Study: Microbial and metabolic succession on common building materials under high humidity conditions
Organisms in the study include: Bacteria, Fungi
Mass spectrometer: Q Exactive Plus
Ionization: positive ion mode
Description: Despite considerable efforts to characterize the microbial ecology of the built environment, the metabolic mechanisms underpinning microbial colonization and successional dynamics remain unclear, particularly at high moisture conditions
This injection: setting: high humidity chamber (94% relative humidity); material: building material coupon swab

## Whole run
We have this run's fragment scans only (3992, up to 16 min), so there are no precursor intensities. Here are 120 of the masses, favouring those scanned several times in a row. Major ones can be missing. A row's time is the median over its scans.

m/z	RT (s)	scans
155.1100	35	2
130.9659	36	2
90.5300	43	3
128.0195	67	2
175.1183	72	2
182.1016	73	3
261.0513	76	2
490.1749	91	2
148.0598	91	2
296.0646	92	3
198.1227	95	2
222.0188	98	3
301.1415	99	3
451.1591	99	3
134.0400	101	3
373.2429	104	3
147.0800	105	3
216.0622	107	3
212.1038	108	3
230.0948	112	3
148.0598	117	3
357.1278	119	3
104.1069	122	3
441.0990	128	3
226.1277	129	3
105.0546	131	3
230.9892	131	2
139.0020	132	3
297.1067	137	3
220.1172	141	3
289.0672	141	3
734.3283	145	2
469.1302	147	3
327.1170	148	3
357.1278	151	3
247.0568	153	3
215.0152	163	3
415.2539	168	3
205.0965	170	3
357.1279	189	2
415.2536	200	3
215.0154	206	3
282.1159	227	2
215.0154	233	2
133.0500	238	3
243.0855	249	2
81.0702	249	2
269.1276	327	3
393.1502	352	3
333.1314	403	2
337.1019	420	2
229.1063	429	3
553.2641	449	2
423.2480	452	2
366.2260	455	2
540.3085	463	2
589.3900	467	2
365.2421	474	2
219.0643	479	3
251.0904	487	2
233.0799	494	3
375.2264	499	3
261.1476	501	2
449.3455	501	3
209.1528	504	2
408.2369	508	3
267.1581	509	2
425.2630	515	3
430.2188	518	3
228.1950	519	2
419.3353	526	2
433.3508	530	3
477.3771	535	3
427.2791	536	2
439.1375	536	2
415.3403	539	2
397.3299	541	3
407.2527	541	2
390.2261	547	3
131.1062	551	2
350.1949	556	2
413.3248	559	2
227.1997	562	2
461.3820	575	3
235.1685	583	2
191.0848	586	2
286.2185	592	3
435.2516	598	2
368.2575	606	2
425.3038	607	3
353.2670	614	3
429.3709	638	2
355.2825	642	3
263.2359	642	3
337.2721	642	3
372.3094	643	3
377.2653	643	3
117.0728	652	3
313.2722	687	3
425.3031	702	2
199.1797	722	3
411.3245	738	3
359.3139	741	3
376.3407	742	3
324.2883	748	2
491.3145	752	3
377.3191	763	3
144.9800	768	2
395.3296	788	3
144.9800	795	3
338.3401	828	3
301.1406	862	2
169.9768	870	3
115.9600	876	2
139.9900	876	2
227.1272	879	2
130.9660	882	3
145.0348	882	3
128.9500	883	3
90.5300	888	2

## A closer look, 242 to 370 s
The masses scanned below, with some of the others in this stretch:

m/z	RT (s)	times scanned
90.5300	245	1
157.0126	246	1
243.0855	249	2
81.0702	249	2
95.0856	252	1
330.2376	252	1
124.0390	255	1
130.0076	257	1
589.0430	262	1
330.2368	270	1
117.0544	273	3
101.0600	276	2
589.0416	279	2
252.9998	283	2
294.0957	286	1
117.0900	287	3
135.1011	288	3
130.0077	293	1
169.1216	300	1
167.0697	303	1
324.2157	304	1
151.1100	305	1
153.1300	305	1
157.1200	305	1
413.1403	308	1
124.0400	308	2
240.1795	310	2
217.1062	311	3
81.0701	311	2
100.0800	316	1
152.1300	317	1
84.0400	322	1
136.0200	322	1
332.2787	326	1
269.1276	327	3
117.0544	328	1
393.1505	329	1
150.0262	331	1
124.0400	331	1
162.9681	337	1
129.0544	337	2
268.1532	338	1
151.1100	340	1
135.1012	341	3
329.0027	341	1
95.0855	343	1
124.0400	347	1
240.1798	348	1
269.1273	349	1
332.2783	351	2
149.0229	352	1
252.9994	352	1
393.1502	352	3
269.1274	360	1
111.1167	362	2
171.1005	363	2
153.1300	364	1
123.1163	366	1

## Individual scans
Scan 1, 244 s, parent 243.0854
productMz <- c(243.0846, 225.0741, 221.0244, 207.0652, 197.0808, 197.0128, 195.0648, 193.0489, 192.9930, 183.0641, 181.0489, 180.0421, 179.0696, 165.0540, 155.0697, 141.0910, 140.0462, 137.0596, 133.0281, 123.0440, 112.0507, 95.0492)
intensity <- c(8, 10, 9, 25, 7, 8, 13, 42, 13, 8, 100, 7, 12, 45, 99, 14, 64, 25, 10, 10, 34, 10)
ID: Ion C11H15O6+, likely [M+H]+ of C11H14O6; structure open.
Ranked candidates for C11H14O6 [M+H]+: 2,3-dihydroxy-1-(4-hydroxy-3,5-dimethoxyphenyl)propan-1-one, COc1cc(C(=O)C(O)CO)cc(OC)c1O 0.48 | methyl 2-hydroxy-2-(4-hydroxy-3,5-dimethoxyphenyl)acetate, COC(=O)C(O)c1cc(OC)c(O)c(OC)c1 0.04 | not listed 0.48
Annotated peaks: 95.0492 C6H7O+ | 123.0440 C7H7O2+ | 133.0281 C8H5O2+ | 137.0596 C8H9O2+ | 140.0462 C7H8O3+• | 141.0910 C8H13O2+ | 155.0697 C8H11O3+ loss of C3H4O3 | 165.0540 C9H9O3+ loss of C2H6O3 | 179.0696 C10H11O3+ loss of CH2O2 + H2O | 181.0489 C9H9O4+ loss of C2H6O2 | 183.0641 C9H11O4+ loss of C2H4O2 | 193.0489 C10H9O4+ | 195.0648 C10H11O4+ loss of CH4O2 | 197.0808 C10H13O4+ loss of CH2O2 | 207.0652 C11H11O4+ loss of 2 H2O | 243.0846 C11H15O6+ (precursor)

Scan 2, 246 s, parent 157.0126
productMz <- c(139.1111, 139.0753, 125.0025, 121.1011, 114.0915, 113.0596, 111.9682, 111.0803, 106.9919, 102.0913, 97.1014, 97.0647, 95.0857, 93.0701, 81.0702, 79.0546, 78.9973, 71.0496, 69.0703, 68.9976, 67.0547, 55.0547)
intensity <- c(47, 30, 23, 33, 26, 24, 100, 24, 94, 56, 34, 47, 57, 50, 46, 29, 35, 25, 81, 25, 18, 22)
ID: Ion formula probably C6H5O5+. May be an in-source fragment. Much of the strong signal is not assigned to this ion.

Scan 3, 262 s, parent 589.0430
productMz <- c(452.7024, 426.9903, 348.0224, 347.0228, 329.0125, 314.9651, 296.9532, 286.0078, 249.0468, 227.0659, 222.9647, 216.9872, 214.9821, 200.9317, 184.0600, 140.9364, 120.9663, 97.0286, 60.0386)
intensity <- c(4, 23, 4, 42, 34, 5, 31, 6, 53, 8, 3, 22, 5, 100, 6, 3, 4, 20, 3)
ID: Neutral formula C15H24N2O17P2 ([M+Na]+); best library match Uridine diphosphate glucose, SMILES OC1C(O)C(CO)OC(OP(=O)(O)OP(=O)(O)OCC2OC(n3ccc(O)nc3=O)C(O)C2O)C1O. A positional isomer or stereoisomer could give the same spectrum.
Annotated peaks: 97.0286 C5H5O2+ | 184.0600 C8H10NO4+ | 216.9872 C5H7NaO6P+ | 227.0659 C9H11N2O5+

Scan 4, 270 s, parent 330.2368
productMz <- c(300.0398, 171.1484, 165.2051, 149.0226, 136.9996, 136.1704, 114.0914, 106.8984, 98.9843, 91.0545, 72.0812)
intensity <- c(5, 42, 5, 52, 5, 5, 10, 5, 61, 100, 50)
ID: Ion C16H32N3O4+, likely [M+H]+ of C16H31N3O4; structure open.
Annotated peaks: 72.0812 C4H10N+ | 91.0545 C7H7+ | 114.0914 C6H12NO+ | 149.0226 C8H5O3+ | 171.1484 C9H19N2O+

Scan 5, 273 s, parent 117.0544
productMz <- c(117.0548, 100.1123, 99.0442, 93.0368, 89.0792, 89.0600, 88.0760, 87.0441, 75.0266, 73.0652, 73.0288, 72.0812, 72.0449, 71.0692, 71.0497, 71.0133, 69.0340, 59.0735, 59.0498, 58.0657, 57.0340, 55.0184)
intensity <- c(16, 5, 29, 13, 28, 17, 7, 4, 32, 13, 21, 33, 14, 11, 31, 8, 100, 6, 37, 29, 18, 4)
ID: Ion C5H9O3+, likely [M+H]+ of C5H8O3; structure open.
Annotated peaks: 55.0184 C3H3O+ loss of C2H6O2 | 57.0340 C3H5O+ loss of C2H4O2 | 59.0498 C3H7O+ loss of C2H2O2 | 69.0340 C4H5O+ loss of CH4O2 | 71.0133 C3H3O2+ loss of C2H6O | 71.0497 C4H7O+ loss of CH2O2 | 73.0288 C3H5O2+ loss of C2H4O | 73.0652 C4H9O+ loss of CO2 | 87.0441 C4H7O2+ loss of CH2O | 89.0600 C4H9O2+ loss of CO | 99.0442 C5H7O2+ loss of H2O | 117.0548 C5H9O3+ (precursor)

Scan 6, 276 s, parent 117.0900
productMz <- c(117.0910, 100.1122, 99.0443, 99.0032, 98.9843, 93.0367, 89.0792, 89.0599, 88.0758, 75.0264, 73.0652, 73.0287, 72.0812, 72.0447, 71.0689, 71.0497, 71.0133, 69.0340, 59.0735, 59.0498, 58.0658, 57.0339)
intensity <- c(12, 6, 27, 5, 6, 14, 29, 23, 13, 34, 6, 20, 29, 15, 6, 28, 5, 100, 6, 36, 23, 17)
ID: Ion C6H13O2+, likely [M+H]+ of C6H12O2; structure open.
Ranked candidates for C6H12O2 [M+H]+: 3-ethoxy-1-methoxyprop-1-ene, CCOCC=COC 0.05 | 3-methyldioxepane, CC1CCCCOO1 0.05 | ethoxymethoxycyclopropane, CCOCOC1CC1 0.05 | 2,2,4-Trimethyl-1,3-dioxolane, CC1COC(C)(C)O1 0.04 | not listed 0.81
Annotated peaks: 57.0339 C3H5O+ loss of C3H8O | 59.0498 C3H7O+ loss of C3H6O | 69.0340 C4H5O+ | 71.0497 C4H7O+ loss of C2H6O | 73.0287 C3H5O2+ loss of C3H8 | 73.0652 C4H9O+ loss of C2H4O | 89.0599 C4H9O2+ loss of C2H4 | 117.0910 C6H13O2+ (precursor)

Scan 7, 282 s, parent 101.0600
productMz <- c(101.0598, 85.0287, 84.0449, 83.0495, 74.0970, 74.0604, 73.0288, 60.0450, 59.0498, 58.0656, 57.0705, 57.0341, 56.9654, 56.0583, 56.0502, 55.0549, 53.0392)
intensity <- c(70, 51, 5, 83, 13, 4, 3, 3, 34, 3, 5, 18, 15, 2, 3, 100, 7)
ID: Neutral losses: H2O to 83.0495, C2H2O to 59.0498, CH2O2 to 55.0549. Small ions: 85.0287 C4H5O2+, 83.0495 C5H7O+, 59.0498 C3H7O+, 57.0705 C4H9+, 57.0341 C3H5O+, 55.0549 C4H7+, 53.0392 C4H5+.

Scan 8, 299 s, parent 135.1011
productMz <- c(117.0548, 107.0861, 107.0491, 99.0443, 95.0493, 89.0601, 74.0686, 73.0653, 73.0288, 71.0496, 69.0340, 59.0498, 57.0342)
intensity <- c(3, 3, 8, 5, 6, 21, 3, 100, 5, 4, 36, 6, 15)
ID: The ion is C6H15O3+.
Annotated peaks: 57.0342 C3H5O+ | 59.0498 C3H7O+ loss of C3H8O2 | 69.0340 C4H5O+ | 73.0288 C3H5O2+ | 73.0653 C4H9O+ loss of C2H6O2 | 89.0601 C4H9O2+ loss of C2H6O

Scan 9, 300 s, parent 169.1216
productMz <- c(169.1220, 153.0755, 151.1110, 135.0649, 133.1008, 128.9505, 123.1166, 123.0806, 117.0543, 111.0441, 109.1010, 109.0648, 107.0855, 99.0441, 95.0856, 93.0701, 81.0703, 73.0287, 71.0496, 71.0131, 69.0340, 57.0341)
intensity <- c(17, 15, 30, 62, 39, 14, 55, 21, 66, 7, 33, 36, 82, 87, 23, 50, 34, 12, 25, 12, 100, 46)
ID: The ion is C10H17O2+.
Annotated peaks: 57.0341 C3H5O+ | 69.0340 C4H5O+ | 71.0131 C3H3O2+ loss of C7H14 | 71.0496 C4H7O+ loss of C6H10O | 73.0287 C3H5O2+ loss of C7H12 | 81.0703 C6H9+ loss of C4H8O2 | 93.0701 C7H9+ loss of C3H8O2 | 95.0856 C7H11+ loss of C3H6O2 | 99.0441 C5H7O2+ loss of C5H10 | 107.0855 C8H11+ loss of C2H6O2 | 109.0648 C7H9O+ loss of C3H8O | 109.1010 C8H13+ loss of C2H4O2 | 111.0441 C6H7O2+ loss of C4H10 | 123.0806 C8H11O+ loss of C2H6O | 123.1166 C9H15+ loss of CH2O2 | 133.1008 C10H13+ loss of 2 H2O | 151.1110 C10H15O+ loss of H2O | 169.1220 C10H17O2+ (precursor)

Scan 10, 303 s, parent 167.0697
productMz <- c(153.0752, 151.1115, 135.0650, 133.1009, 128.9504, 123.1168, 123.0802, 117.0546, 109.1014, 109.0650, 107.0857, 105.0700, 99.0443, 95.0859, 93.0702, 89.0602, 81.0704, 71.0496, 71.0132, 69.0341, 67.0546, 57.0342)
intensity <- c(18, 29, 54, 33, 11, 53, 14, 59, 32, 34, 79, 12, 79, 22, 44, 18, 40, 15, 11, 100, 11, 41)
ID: The ion is C9H11O3+.
Annotated peaks: 57.0342 C3H5O+ | 67.0546 C5H7+ | 69.0341 C4H5O+ loss of C5H6O2 | 71.0132 C3H3O2+ loss of C6H8O | 71.0496 C4H7O+ loss of C5H4O2 | 81.0704 C6H9+ loss of C3H2O3 | 93.0702 C7H9+ loss of C2H2O3 | 95.0859 C7H11+ loss of C2O3 | 99.0443 C5H7O2+ loss of C4H4O | 105.0700 C8H9+ loss of CH2O3 | 109.0650 C7H9O+ loss of C2H2O2 | 117.0546 C5H9O3+ loss of C4H2 | 123.0802 C8H11O+ loss of CO2

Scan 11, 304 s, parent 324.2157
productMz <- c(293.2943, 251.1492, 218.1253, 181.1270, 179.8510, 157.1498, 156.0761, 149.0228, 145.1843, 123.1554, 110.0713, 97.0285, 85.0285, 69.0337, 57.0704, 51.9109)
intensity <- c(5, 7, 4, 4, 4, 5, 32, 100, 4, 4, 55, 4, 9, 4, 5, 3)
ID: The ion is C18H30NO4+.
Annotated peaks: 57.0704 C4H9+ | 69.0337 C4H5O+ | 85.0285 C4H5O2+ | 97.0285 C5H5O2+ | 149.0228 C8H5O3+

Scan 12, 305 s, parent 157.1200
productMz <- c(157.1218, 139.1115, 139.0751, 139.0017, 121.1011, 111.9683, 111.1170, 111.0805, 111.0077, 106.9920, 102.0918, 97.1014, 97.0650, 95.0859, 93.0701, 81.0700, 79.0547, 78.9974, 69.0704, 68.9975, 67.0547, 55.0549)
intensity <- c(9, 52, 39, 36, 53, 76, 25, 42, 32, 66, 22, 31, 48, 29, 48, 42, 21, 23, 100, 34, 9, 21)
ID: The ion is C9H17O2+.
Annotated peaks: 55.0549 C4H7+ | 67.0547 C5H7+ loss of C4H10O2 | 69.0704 C5H9+ loss of C4H8O2 | 79.0547 C6H7+ | 81.0700 C6H9+ loss of C3H8O2 | 93.0701 C7H9+ | 95.0859 C7H11+ loss of C2H6O2 | 97.0650 C6H9O+ loss of C3H8O | 97.1014 C7H13+ loss of C2H4O2 | 111.0805 C7H11O+ loss of C2H6O | 111.1170 C8H15+ loss of CH2O2 | 121.1011 C9H13+ loss of 2 H2O | 139.1115 C9H15O+ loss of H2O | 157.1218 C9H17O2+ (precursor)

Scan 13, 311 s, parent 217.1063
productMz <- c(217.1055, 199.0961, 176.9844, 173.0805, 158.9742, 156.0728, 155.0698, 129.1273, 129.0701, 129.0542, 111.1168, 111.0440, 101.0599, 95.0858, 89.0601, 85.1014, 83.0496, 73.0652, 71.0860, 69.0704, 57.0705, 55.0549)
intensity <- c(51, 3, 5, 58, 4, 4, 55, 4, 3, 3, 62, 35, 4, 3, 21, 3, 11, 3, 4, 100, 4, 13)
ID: The ion is C10H17O5+.
Annotated peaks: 55.0549 C4H7+ | 57.0705 C4H9+ | 69.0704 C5H9+ | 71.0860 C5H11+ | 83.0496 C5H7O+ | 89.0601 C4H9O2+ | 111.0440 C6H7O2+ | 111.1168 C8H15+ | 129.1273 C8H17O+ loss of C2O4 | 155.0698 C8H11O3+ loss of C2H6O2 | 173.0805 C8H13O4+ loss of C2H4O | 217.1055 C10H17O5+ (precursor)

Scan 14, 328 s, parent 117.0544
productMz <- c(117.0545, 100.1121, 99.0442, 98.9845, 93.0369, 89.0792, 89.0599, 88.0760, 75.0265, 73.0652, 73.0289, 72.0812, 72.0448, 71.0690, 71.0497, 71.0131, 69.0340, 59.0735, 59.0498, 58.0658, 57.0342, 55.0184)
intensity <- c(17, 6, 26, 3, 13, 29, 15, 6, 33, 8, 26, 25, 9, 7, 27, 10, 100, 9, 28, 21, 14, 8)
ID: Ion C5H9O3+, likely [M+H]+ of C5H8O3; structure open.
Annotated peaks: 55.0184 C3H3O+ loss of C2H6O2 | 57.0342 C3H5O+ loss of C2H4O2 | 59.0498 C3H7O+ loss of C2H2O2 | 69.0340 C4H5O+ loss of CH4O2 | 71.0131 C3H3O2+ loss of C2H6O | 71.0497 C4H7O+ loss of CH2O2 | 73.0289 C3H5O2+ loss of C2H4O | 73.0652 C4H9O+ loss of CO2 | 89.0599 C4H9O2+ loss of CO | 99.0442 C5H7O2+ loss of H2O | 117.0545 C5H9O3+ (precursor)

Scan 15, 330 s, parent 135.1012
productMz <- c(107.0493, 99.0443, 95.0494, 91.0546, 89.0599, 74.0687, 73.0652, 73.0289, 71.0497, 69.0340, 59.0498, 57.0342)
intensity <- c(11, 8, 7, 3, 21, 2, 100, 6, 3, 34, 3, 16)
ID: The ion is C6H15O3+. Likely class: Organooxygen compounds.
Annotated peaks: 57.0342 C3H5O+ | 69.0340 C4H5O+ | 73.0289 C3H5O2+ | 73.0652 C4H9O+ loss of C2H6O2 | 89.0599 C4H9O2+ loss of C2H6O

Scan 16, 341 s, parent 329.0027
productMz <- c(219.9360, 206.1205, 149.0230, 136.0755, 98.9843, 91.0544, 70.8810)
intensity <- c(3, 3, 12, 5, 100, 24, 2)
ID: Small ions: 91.0544 C7H7+.

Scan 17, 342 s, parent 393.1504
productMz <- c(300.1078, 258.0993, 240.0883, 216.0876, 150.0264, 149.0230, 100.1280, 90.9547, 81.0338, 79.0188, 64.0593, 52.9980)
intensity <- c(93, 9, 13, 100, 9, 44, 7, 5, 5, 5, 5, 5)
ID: Tentatively COC(=O)NC(C(=O)OC)C(O)Cc1c(C)nc2n(C)c3nc[nH]c3c(=O)n12 (C16H20N6O6, [M+H]+).
Ranked candidates for C16H20N6O6 [M+H]+: COC(=O)NC(C(=O)OC)C(O)Cc1c(C)nc2n(C)c3nc[nH]c3c(=O)n12 0.63 | not listed 0.37
Annotated peaks: 81.0338 C5H5O+ | 149.0230 C8H5O3+ | 216.0876 C10H10N5O+ | 240.0883 C12H10N5O+ | 300.1078 C14H14N5O3+ loss of C2H7NO3

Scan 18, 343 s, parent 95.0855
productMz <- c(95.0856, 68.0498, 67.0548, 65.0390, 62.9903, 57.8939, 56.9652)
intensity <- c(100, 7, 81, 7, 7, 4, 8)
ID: The ion is C7H11+.
Annotated peaks: 65.0390 C5H5+ loss of C2H6 | 67.0548 C5H7+ loss of C2H4 | 95.0856 C7H11+ (precursor)

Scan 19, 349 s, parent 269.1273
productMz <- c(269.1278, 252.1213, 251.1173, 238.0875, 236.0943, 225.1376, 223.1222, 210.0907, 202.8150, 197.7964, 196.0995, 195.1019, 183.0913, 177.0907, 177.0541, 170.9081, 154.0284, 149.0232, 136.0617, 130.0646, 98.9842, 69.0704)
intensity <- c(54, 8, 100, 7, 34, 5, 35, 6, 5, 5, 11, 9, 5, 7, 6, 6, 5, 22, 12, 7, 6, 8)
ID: Ion C16H17N2O2+, likely [M+H]+ of C16H16N2O2; structure open.
Ranked candidates for C16H16N2O2 [M+H]+: Rugulovasine B, CNC1Cc2c[nH]c3cccc(c23)C12C=C(C)C(=O)O2 0.14 | CC1=CC2(O)c3cccc4[nH]cc(c34)CC2N(C)C1=O 0.14 | CN1CC(C(=O)O)=CC2c3cccc4[nH]cc(c34)CC21 0.03 | not listed 0.69
Annotated peaks: 69.0704 C5H9+ | 130.0646 C9H8N+ | 177.0907 C11H13O2+ loss of C5H4N2 | 183.0913 C12H11N2+ loss of C4H6O2 | 196.0995 C13H12N2+• | 210.0907 C14H12NO+ loss of C2H5NO | 223.1222 C15H15N2+ loss of CH2O2 | 225.1376 C15H17N2+ loss of CO2 | 236.0943 C15H12N2O+• | 251.1173 C16H15N2O+ loss of H2O | 269.1278 C16H17N2O2+ (precursor)

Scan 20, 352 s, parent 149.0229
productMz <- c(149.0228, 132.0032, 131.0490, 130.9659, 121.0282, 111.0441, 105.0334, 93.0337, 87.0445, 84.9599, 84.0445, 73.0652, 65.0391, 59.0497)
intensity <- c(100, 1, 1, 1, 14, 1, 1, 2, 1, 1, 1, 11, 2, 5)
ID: The ion is C8H5O3+. May be an in-source fragment.
Annotated peaks: 65.0391 C5H5+ loss of C3O3 | 93.0337 C6H5O+ loss of C2O2 | 105.0334 C7H5O+ loss of CO2 | 121.0282 C7H5O2+ loss of CO | 149.0228 C8H5O3+ (precursor)

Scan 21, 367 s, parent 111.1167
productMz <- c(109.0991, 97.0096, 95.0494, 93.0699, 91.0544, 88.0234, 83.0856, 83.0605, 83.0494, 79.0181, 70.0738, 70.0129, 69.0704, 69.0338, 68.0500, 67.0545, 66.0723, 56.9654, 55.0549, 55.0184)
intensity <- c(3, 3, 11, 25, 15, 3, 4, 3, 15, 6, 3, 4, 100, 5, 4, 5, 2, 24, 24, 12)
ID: The ion is C8H15+.
Annotated peaks: 55.0549 C4H7+ loss of C4H8 | 67.0545 C5H7+ loss of C3H8 | 69.0704 C5H9+ loss of C3H6 | 83.0856 C6H11+ loss of C2H4

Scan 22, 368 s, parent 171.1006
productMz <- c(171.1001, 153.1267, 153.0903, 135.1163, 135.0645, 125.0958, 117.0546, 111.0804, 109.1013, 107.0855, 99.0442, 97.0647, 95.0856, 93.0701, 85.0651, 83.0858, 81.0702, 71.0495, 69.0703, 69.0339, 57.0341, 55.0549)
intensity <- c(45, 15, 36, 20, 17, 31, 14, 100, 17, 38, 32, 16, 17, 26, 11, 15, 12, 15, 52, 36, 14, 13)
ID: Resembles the [M+H]+ spectrum of 6-[(2Z)-pent-2-en-1-yl]oxan-2-one (CCC=CCC1CCCC(=O)O1, m/z 169.1223); the precursor differs by +O -CH2. Formula C9H14O3, [M+H]+. The link is tentative.
Annotated peaks: 55.0549 C4H7+ | 57.0341 C3H5O+ | 69.0339 C4H5O+ | 69.0703 C5H9+ | 71.0495 C4H7O+ | 81.0702 C6H9+ loss of C3H6O3 | 83.0858 C6H11+ loss of C3H4O3 | 85.0651 C5H9O+ loss of C4H6O2 | 93.0701 C7H9+ loss of C2H6O3 | 95.0856 C7H11+ loss of C2H4O3 | 97.0647 C6H9O+ loss of C3H6O2 | 99.0442 C5H7O2+ loss of C4H8O | 107.0855 C8H11+ loss of CH2O2 + H2O | 109.1013 C8H13+ loss of CH2O3 | 111.0804 C7H11O+ loss of C2H4O2 | 125.0958 C8H13O+ loss of CH2O2 | 153.0903 C9H13O2+ loss of H2O | 171.1001 C9H15O3+ (precursor)

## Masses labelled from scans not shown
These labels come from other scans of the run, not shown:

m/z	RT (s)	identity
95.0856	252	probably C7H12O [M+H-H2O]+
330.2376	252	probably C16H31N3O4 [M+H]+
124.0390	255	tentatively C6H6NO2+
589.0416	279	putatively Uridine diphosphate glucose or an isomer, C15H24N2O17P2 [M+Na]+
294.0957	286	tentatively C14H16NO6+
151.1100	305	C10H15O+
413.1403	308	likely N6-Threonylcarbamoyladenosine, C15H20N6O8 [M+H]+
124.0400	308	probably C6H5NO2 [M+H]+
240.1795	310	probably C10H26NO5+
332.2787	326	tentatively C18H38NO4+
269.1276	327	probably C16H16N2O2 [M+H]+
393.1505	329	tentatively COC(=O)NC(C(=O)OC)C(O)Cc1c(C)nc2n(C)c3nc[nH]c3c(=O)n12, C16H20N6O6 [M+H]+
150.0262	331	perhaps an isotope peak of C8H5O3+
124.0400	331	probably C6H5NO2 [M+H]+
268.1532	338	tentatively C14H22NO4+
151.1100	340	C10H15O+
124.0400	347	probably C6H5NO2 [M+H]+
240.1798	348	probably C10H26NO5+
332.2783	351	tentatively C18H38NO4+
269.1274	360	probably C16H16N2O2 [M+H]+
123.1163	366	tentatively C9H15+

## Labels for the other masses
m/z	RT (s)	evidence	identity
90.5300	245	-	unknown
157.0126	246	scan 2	tentatively C6H5O5+ (the spectrum may be mixed)
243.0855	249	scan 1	probably C11H14O6 [M+H]+
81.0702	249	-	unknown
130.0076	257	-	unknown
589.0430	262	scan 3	putatively Uridine diphosphate glucose or an isomer, C15H24N2O17P2 [M+Na]+
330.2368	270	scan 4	probably C16H31N3O4 [M+H]+
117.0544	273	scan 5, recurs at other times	probably C5H8O3 [M+H]+ (perhaps background, or a peak's tail)
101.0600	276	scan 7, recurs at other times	unknown (perhaps background, or a peak's tail)
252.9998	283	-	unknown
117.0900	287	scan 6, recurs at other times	probably C6H12O2 [M+H]+ (perhaps background, or a peak's tail)
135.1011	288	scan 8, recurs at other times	C6H15O3+ (perhaps background, or a peak's tail)
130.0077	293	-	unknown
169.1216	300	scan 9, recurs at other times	C10H17O2+ (perhaps background, or a peak's tail)
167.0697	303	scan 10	C9H11O3+
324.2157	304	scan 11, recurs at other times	C18H30NO4+ (perhaps background, or a peak's tail)
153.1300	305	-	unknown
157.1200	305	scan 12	C9H17O2+
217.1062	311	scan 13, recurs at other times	C10H17O5+ (perhaps background, or a peak's tail)
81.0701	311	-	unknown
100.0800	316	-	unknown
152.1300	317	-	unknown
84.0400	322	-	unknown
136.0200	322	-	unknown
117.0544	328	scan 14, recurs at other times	probably C5H8O3 [M+H]+ (perhaps background, or a peak's tail)
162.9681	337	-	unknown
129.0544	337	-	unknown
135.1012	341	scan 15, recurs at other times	C6H15O3+ (perhaps background, or a peak's tail)
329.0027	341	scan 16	unknown
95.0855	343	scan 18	C7H11+
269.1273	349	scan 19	probably C16H16N2O2 [M+H]+
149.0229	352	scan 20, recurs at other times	C8H5O3+ (perhaps background, or a peak's tail)
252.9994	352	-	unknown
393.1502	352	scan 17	tentatively COC(=O)NC(C(=O)OC)C(O)Cc1c(C)nc2n(C)c3nc[nH]c3c(=O)n12, C16H20N6O6 [M+H]+
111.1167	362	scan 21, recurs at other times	C8H15+ (perhaps background, or a peak's tail)
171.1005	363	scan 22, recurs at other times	probably C9H14O3 [M+H]+ (perhaps background, or a peak's tail)
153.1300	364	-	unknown